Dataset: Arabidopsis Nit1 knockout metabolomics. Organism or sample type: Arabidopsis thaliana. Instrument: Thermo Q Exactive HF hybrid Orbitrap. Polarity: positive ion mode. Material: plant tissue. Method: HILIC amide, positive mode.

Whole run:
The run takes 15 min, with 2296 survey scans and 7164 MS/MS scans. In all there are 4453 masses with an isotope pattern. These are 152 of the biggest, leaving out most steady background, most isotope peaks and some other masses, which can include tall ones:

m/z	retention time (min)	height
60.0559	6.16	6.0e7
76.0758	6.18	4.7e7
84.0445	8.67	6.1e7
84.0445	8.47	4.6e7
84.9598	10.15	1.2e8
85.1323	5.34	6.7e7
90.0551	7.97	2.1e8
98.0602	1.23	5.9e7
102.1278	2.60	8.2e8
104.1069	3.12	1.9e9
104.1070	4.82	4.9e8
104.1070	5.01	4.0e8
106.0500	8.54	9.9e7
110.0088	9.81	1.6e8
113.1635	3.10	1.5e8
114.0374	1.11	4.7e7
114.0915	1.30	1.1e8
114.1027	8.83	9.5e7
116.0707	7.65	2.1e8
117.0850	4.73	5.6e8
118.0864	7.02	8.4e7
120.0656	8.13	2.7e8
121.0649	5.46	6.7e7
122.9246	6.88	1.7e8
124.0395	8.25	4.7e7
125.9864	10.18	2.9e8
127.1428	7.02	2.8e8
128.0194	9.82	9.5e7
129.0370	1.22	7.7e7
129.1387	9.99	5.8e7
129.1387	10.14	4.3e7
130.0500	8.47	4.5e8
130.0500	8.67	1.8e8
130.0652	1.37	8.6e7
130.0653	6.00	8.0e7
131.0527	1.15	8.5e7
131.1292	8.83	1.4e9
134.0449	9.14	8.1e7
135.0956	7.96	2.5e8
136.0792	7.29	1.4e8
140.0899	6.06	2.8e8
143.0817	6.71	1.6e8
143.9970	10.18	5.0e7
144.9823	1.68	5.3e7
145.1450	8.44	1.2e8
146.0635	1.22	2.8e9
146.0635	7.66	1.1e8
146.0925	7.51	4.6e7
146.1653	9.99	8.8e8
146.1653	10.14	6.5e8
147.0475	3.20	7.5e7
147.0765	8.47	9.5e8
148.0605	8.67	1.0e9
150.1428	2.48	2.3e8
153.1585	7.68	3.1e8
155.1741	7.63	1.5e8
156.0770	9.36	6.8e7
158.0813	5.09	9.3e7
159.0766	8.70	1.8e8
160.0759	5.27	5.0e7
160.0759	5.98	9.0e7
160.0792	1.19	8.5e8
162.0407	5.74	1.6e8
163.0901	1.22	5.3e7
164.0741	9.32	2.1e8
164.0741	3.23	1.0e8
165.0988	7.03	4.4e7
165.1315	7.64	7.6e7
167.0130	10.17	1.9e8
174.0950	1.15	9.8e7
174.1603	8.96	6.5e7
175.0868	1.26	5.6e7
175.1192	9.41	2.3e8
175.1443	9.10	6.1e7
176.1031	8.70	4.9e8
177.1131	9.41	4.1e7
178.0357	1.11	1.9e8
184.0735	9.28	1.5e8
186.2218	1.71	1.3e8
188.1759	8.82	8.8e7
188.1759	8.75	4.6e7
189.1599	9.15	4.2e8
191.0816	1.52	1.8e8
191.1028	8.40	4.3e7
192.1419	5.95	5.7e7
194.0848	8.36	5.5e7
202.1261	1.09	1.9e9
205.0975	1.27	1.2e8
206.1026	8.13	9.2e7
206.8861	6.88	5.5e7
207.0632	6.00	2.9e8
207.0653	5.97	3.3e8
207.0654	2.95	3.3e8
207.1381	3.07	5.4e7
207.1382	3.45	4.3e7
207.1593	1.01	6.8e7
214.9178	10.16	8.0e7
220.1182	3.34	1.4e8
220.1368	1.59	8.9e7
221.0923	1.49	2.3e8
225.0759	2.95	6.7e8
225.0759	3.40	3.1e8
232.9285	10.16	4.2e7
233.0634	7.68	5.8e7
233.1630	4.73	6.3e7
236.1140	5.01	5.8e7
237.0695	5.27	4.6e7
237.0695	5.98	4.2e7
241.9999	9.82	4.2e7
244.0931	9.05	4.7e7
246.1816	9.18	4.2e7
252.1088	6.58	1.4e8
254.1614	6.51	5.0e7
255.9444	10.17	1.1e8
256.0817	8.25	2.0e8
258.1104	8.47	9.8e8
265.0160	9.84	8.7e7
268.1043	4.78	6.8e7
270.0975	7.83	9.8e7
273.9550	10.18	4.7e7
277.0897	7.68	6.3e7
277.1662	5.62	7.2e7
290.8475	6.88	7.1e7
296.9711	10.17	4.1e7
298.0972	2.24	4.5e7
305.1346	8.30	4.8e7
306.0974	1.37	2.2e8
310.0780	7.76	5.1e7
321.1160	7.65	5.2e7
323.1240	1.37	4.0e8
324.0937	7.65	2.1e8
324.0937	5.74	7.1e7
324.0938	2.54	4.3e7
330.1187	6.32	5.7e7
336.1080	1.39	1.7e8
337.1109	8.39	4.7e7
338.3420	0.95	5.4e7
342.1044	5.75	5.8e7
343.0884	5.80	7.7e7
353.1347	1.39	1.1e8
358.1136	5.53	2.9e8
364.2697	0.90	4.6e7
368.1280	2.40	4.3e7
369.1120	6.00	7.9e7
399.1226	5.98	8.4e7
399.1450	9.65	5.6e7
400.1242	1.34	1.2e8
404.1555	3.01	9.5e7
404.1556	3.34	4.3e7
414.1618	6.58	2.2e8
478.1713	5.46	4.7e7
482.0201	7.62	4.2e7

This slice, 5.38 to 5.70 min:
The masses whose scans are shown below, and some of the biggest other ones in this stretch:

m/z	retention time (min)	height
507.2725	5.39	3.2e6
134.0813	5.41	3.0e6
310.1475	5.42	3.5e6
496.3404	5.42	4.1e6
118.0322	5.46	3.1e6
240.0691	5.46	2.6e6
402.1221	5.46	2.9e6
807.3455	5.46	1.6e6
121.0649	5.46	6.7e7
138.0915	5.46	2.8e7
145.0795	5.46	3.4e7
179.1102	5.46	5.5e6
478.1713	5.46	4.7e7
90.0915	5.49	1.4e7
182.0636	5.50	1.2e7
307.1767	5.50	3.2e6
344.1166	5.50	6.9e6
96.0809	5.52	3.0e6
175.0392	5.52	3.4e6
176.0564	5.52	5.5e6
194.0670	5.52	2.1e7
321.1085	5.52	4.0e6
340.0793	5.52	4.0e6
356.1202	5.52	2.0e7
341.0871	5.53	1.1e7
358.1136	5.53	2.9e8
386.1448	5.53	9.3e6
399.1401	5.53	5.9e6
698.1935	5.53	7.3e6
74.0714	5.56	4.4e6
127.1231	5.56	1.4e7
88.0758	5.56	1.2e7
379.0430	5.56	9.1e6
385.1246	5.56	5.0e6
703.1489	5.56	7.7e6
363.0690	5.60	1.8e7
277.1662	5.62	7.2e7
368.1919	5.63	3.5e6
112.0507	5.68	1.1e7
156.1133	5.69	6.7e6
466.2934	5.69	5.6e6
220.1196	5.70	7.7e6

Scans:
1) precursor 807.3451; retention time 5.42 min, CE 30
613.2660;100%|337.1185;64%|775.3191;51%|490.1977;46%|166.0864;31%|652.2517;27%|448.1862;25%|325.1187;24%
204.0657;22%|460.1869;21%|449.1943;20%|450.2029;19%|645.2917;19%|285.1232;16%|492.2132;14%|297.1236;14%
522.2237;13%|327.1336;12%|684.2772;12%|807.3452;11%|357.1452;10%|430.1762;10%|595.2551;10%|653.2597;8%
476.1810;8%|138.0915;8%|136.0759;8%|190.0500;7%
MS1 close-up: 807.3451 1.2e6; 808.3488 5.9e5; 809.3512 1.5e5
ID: C41H51N4O13+; most likely C41H50N4O13 as [M+H]+. No structure assigned. Class: Tetrapyrroles and derivatives.
Possible structures for C41H50N4O13 [M+H]+ (probability):
- C=CC1=C(C)C(Cc2[nH]c(C3c4[nH]c(Cc5[nH]c(C=O)c(C)c5CCOC5OC(CO)C(O)C(O)C5O)c(C)c4C(=O)C3C(=O)OC)c(CCC(=O)O)c2C)NC1=O (48%)
- other (52%)
Peaks:
- 136.0759 C8H10NO+
- 138.0915 C8H12NO+
- 166.0864 C9H12NO2+
- 190.0500 C10H8NO3+
- 204.0657 C11H10NO3+
- 285.1232 C16H17N2O3+
- 297.1236 C17H17N2O3+
- 325.1187 C18H17N2O4+
- 327.1336 C18H19N2O4+
- 337.1185 C19H17N2O4+
- 357.1452 C19H21N2O5+
- 430.1762 C25H24N3O4+
- 448.1862 C25H26N3O5+
- 449.1943 C25H27N3O5+•
- 450.2029 C25H28N3O5+
- 460.1869 C26H26N3O5+
- 476.1810 C26H26N3O6+
- 490.1977 C27H28N3O6+
- 492.2132 C27H30N3O6+
- 522.2237 C28H32N3O7+
- 652.2517 C33H38N3O11+
- 653.2597 C35H41O12+
- 684.2772 C34H42N3O12+
- 775.3191 C40H47N4O12+
- 807.3452 C41H51N4O13+ precursor

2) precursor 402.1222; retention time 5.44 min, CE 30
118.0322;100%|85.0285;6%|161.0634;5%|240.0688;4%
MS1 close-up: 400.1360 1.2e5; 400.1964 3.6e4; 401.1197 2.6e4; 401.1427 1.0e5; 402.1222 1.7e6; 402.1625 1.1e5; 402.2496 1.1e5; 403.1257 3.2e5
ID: C17H24NO8S+; most likely C17H23NO8S as [M+H]+. No structure assigned.
Possible structures for C17H23NO8S [M+H]+ (probability):
- O=C(OCCCC(=NO)SC1OC(CO)C(O)C(O)C1O)c1ccccc1 (in silico) (17%)
- other (83%)
Peaks:
- 85.0285 C4H5O2+
- 118.0322 C4H8NOS+
- 161.0634 C7H13O2S+
- 240.0688 C11H14NO3S+

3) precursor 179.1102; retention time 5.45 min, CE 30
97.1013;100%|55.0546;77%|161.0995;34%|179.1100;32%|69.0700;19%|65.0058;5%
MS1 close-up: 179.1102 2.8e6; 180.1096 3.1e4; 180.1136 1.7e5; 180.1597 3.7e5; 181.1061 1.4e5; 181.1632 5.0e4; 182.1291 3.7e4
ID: Ion formula C8H19O2S+; adduct and structure open.
Peaks:
- 55.0546 C4H7+
- 65.0058 CH5OS+
- 69.0700 C5H9+
- 97.1013 C7H13+
- 161.0995 C8H17OS+
- 179.1100 C8H19O2S+ precursor

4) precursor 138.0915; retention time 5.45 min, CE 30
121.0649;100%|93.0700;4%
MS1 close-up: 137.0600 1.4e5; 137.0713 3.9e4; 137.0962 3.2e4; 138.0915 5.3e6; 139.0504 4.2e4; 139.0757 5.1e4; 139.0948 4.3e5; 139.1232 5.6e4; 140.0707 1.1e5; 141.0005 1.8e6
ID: Ion formula C8H12NO+; adduct and structure open. Class: Benzene and substituted derivatives.
Peaks:
- 93.0700 C7H9+
- 121.0649 C8H9O+

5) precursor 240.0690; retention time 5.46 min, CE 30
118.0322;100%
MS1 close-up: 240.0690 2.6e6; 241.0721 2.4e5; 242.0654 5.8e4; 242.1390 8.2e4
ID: C11H14NO3S+; most likely C11H13NO3S as [M+H]+. No structure assigned.
Peaks:
- 118.0322 C4H8NOS+

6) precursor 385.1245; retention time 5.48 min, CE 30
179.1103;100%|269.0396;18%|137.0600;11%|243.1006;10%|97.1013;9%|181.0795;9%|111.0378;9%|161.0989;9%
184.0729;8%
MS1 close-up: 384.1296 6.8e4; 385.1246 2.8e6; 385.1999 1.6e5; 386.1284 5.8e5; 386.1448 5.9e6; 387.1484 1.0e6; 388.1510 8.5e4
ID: Fragments with one fitting formula: 137.0600 C8H9O2+, 97.1013 C7H13+. Formula: undetermined. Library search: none.

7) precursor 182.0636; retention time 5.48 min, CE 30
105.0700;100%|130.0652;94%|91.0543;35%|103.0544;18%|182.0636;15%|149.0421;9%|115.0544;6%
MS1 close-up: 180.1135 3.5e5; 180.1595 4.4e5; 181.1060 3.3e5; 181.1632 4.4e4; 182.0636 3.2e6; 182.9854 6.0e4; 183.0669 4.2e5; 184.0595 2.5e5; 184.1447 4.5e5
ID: Ion formula C9H12NOS+; adduct and structure open. Class: Benzene and substituted derivatives.
Peaks:
- 91.0543 C7H7+
- 103.0544 C8H7+
- 105.0700 C8H9+
- 115.0544 C9H7+
- 130.0652 C9H8N+
- 182.0636 C9H12NOS+ precursor

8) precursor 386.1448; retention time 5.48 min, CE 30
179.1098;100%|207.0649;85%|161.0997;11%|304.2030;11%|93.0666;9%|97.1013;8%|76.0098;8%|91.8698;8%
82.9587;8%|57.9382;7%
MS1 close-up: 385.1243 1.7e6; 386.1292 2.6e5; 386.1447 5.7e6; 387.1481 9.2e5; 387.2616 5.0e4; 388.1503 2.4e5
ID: Ion formula C17H24NO9+; adduct and structure open. This scan alone may not settle the call. Some main peaks are unassigned, so the spectrum may be mixed.

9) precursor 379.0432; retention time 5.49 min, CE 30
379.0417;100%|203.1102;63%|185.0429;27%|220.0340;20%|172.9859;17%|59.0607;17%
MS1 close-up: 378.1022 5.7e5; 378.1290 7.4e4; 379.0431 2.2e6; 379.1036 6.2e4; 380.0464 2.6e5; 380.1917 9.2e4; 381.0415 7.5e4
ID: Ion formula C15H16KO9+; adduct and structure open. This ion alone may not settle the call.

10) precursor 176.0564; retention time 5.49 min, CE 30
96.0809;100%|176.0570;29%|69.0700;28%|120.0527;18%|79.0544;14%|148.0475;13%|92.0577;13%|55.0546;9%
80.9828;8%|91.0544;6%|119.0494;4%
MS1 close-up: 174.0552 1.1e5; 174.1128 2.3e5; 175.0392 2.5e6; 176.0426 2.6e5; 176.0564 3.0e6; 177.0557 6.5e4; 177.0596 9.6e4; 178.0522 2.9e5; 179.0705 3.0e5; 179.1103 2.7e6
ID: C7H14NS2+; most likely C7H13NS2 as [M+H]+. No structure assigned.
Possible structures for C7H13NS2 [M+H]+ (probability):
- CSSCCCCCC#N (in silico) (16%)
- other (84%)
Peaks:
- 55.0546 C4H7+
- 69.0700 C5H9+
- 79.0544 C6H7+
- 80.9828 CH5S2+
- 91.0544 C7H7+
- 96.0809 C6H10N+
- 176.0570 C7H14NS2+ precursor

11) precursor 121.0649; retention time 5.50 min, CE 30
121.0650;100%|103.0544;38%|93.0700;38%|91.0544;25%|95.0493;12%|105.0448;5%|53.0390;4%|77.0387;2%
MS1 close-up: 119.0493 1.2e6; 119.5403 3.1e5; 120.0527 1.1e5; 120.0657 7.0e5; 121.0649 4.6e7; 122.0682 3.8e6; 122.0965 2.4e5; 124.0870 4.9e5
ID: Ion formula C8H9O+; adduct and structure open.
Peaks:
- 53.0390 C4H5+
- 77.0387 C6H5+
- 91.0544 C7H7+
- 93.0700 C7H9+
- 95.0493 C6H7O+
- 103.0544 C8H7+
- 121.0650 C8H9O+ precursor

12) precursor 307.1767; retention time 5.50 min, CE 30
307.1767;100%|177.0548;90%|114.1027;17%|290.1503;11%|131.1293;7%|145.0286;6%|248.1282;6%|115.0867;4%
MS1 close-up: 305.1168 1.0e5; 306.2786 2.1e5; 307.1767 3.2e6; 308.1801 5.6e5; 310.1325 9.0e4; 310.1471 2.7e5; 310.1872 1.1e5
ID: Level 2: Feruloyl agmatine | C15H22N4O3 | [M+H]+ | COc1cc(C=CC(=O)NCCCCN=C(N)N)ccc1O No standard was run, so an isomer is possible.
Peaks:
- 114.1027 C5H12N3+ from *CCCCN=C(N)N
- 131.1293 C5H15N4+ from *NCCCCN=C(N)N
- 145.0286 C9H5O2+
- 177.0548 C10H9O3+ feruloyl acylium
- 307.1767 C15H23N4O3+ precursor

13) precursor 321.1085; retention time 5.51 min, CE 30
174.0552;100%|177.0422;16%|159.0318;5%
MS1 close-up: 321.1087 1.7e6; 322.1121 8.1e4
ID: C15H17N2O6+; most likely C15H16N2O6 as [M+H]+. No structure assigned. Class: Carboxylic acids and derivatives.
Possible structures for C15H16N2O6 [M+H]+ (probability):
- COn1cc(C(=O)NC(CCC(=O)O)C(=O)O)c2ccccc21 (in silico) (20%)
- COc1cccc2[nH]cc(C(=O)NC(CCC(=O)O)C(=O)O)c12 (in silico) (3%)
- other (77%)
Peaks:
- 174.0552 C10H8NO2+
- 177.0422 C9H7NO3+•

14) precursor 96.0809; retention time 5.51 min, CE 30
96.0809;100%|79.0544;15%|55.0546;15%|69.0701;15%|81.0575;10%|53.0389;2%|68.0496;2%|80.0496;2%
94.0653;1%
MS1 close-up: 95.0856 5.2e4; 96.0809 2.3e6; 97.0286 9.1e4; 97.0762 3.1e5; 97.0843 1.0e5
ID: Appears at about the same time as scan 10, which has this ion among its fragments, so it may be a piece broken off in the ion source. From this scan alone: Ion formula C6H10N+; adduct and structure open. May be an in-source fragment.
Peaks:
- 53.0389 C4H5+
- 55.0546 C4H7+
- 68.0496 C4H6N+
- 69.0701 C5H9+
- 79.0544 C6H7+
- 80.0496 C5H6N+
- 96.0809 C6H10N+ precursor

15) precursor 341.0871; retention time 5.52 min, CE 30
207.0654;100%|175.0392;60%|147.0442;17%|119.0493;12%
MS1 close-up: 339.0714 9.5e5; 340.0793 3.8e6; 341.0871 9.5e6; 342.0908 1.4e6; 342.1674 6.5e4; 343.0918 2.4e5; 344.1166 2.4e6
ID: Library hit: Sinapoyl malate; C15H16O9; [M+H]+; COc1cc(C=CC(=O)OC(CC(=O)O)C(=O)O)cc(OC)c1O. Compound class: Phenylpropanoids and polyketides / Cinnamic acids and derivatives.
Peaks:
- 119.0493 C8H7O+
- 147.0442 C9H7O2+ coumaroyl acylium
- 175.0392 C10H7O3+
- 207.0654 C11H11O4+ from *C(=O)C=Cc1cc(OC)c(O)c(OC)c1

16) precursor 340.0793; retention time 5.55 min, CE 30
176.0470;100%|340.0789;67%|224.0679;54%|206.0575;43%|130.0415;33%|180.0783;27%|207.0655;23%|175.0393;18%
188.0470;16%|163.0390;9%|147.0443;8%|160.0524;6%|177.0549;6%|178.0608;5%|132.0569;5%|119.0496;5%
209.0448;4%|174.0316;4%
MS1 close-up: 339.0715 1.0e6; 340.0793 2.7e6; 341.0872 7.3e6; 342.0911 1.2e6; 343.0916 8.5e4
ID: Ion formula probably C13H19KNO7+. This ion alone may not settle the call.
Peaks:
- 119.0496 C8H7O+
- 130.0415 C9H6O+•
- 147.0443 C9H7O2+
- 160.0524 C8H11KN+
- 163.0390 C9H7O3+
- 174.0316 C8H9KNO+
- 175.0393 C10H7O3+
- 176.0470 C8H11KNO+
- 177.0549 C10H9O3+
- 180.0783 C8H15KNO+
- 188.0470 C9H11KNO+
- 206.0575 C9H13KNO2+
- 207.0655 C11H11O4+
- 209.0448 C10H9O5+
- 224.0679 C9H15KNO3+
- 340.0789 C13H19KNO7+ precursor

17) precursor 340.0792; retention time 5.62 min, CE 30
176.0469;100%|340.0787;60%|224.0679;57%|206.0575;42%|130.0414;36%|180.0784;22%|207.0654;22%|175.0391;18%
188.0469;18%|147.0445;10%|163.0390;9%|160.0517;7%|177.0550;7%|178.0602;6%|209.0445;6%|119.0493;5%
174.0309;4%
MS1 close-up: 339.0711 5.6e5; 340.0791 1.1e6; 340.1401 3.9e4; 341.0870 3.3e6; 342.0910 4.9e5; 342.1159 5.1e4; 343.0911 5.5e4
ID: Ranked ion formulas (unconfirmed): C16H13F3NO4+ 0.46; C16H15NNaO6+ 0.12. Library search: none.

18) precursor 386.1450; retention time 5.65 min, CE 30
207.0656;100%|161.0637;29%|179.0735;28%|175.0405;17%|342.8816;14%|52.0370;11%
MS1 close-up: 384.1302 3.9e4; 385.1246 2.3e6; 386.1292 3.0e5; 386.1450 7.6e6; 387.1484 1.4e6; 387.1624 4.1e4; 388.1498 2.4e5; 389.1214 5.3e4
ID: Ion formula C17H24NO9+; adduct and structure open. This scan alone may not settle the call.
Peaks:
- 179.0735 C13H9N+•
- 207.0656 C11H11O4+

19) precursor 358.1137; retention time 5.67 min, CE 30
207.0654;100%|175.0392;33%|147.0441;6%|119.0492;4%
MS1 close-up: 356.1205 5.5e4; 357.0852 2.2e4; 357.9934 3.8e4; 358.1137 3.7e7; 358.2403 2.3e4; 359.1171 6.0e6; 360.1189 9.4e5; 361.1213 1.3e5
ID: Appears at about the same time as scan 15, and together they fit one molecule, C15H16O9, as [M+H]+ there and [M+NH4]+ here. Tentatively Sinapoyl malate, COc1cc(C=CC(=O)OC(CC(=O)O)C(=O)O)cc(OC)c1O (C15H16O9, [M+NH4]+). Class: Cinnamic acids and derivatives.
Possible structures for C15H16O9 [M+NH4]+ (probability):
- Sinapoyl malate, COc1cc(C=CC(=O)OC(CC(=O)O)C(=O)O)cc(OC)c1O (55%)
- other (45%)
Peaks:
- 119.0492 C8H7O+
- 147.0441 C9H7O2+
- 175.0392 C10H7O3+
- 207.0654 C11H11O4+

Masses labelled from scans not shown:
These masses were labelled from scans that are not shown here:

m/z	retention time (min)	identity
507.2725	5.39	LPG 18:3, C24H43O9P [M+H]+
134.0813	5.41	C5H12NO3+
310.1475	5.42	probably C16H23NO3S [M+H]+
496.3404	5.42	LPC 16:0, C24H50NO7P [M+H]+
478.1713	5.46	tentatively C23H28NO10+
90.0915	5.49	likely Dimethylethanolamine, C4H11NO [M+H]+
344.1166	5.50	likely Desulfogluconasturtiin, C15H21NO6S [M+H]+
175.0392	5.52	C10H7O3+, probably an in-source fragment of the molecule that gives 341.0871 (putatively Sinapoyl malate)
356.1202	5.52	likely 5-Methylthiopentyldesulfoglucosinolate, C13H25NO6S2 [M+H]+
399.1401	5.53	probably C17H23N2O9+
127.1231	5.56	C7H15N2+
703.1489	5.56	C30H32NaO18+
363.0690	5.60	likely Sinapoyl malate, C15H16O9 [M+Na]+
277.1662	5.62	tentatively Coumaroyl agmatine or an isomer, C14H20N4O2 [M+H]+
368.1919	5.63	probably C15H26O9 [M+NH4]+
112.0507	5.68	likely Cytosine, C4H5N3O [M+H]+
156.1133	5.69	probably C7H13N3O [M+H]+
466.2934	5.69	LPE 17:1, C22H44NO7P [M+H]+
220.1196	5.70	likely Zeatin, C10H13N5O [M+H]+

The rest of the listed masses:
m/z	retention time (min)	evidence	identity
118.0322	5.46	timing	probably an in-source fragment of the molecule that gives 402.1221 (C17H23NO8S)
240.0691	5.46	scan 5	probably C11H13NO3S [M+H]+
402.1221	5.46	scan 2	probably C17H23NO8S [M+H]+
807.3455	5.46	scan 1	probably C41H50N4O13 [M+H]+
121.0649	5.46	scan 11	C8H9O+
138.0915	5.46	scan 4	C8H12NO+
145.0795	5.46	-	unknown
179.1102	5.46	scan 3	C8H19O2S+
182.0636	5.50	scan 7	C9H12NOS+
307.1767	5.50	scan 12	putatively Feruloyl agmatine, C15H22N4O3 [M+H]+
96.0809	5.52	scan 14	C6H10N+
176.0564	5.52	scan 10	probably C7H13NS2 [M+H]+
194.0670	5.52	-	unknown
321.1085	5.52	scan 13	probably C15H16N2O6 [M+H]+
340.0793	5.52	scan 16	tentatively C13H19KNO7+
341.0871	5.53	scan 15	putatively Sinapoyl malate, C15H16O9 [M+H]+
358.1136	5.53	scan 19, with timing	probably [M+NH4]+ of the molecule that gives 341.0871 (putatively Sinapoyl malate)
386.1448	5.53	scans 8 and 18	probably C17H24NO9+ (the spectrum may be mixed)
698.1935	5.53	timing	probably [2M+NH4]+ of the molecule that gives 341.0871 (putatively Sinapoyl malate)
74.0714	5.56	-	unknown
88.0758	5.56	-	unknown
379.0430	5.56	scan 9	probably C15H16KO9+
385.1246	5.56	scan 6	unknown

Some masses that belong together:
- At 5.46 min, 2 masses probably come from one molecule, C17H23NO8S: 402.1221 [M+H]+ and 118.0322 fragment.
- At 5.53 min, 4 masses probably come from one molecule, putatively Sinapoyl malate (C15H16O9): 341.0871 [M+H]+, 358.1136 [M+NH4]+, 698.1935 [2M+NH4]+ and 175.0392 fragment.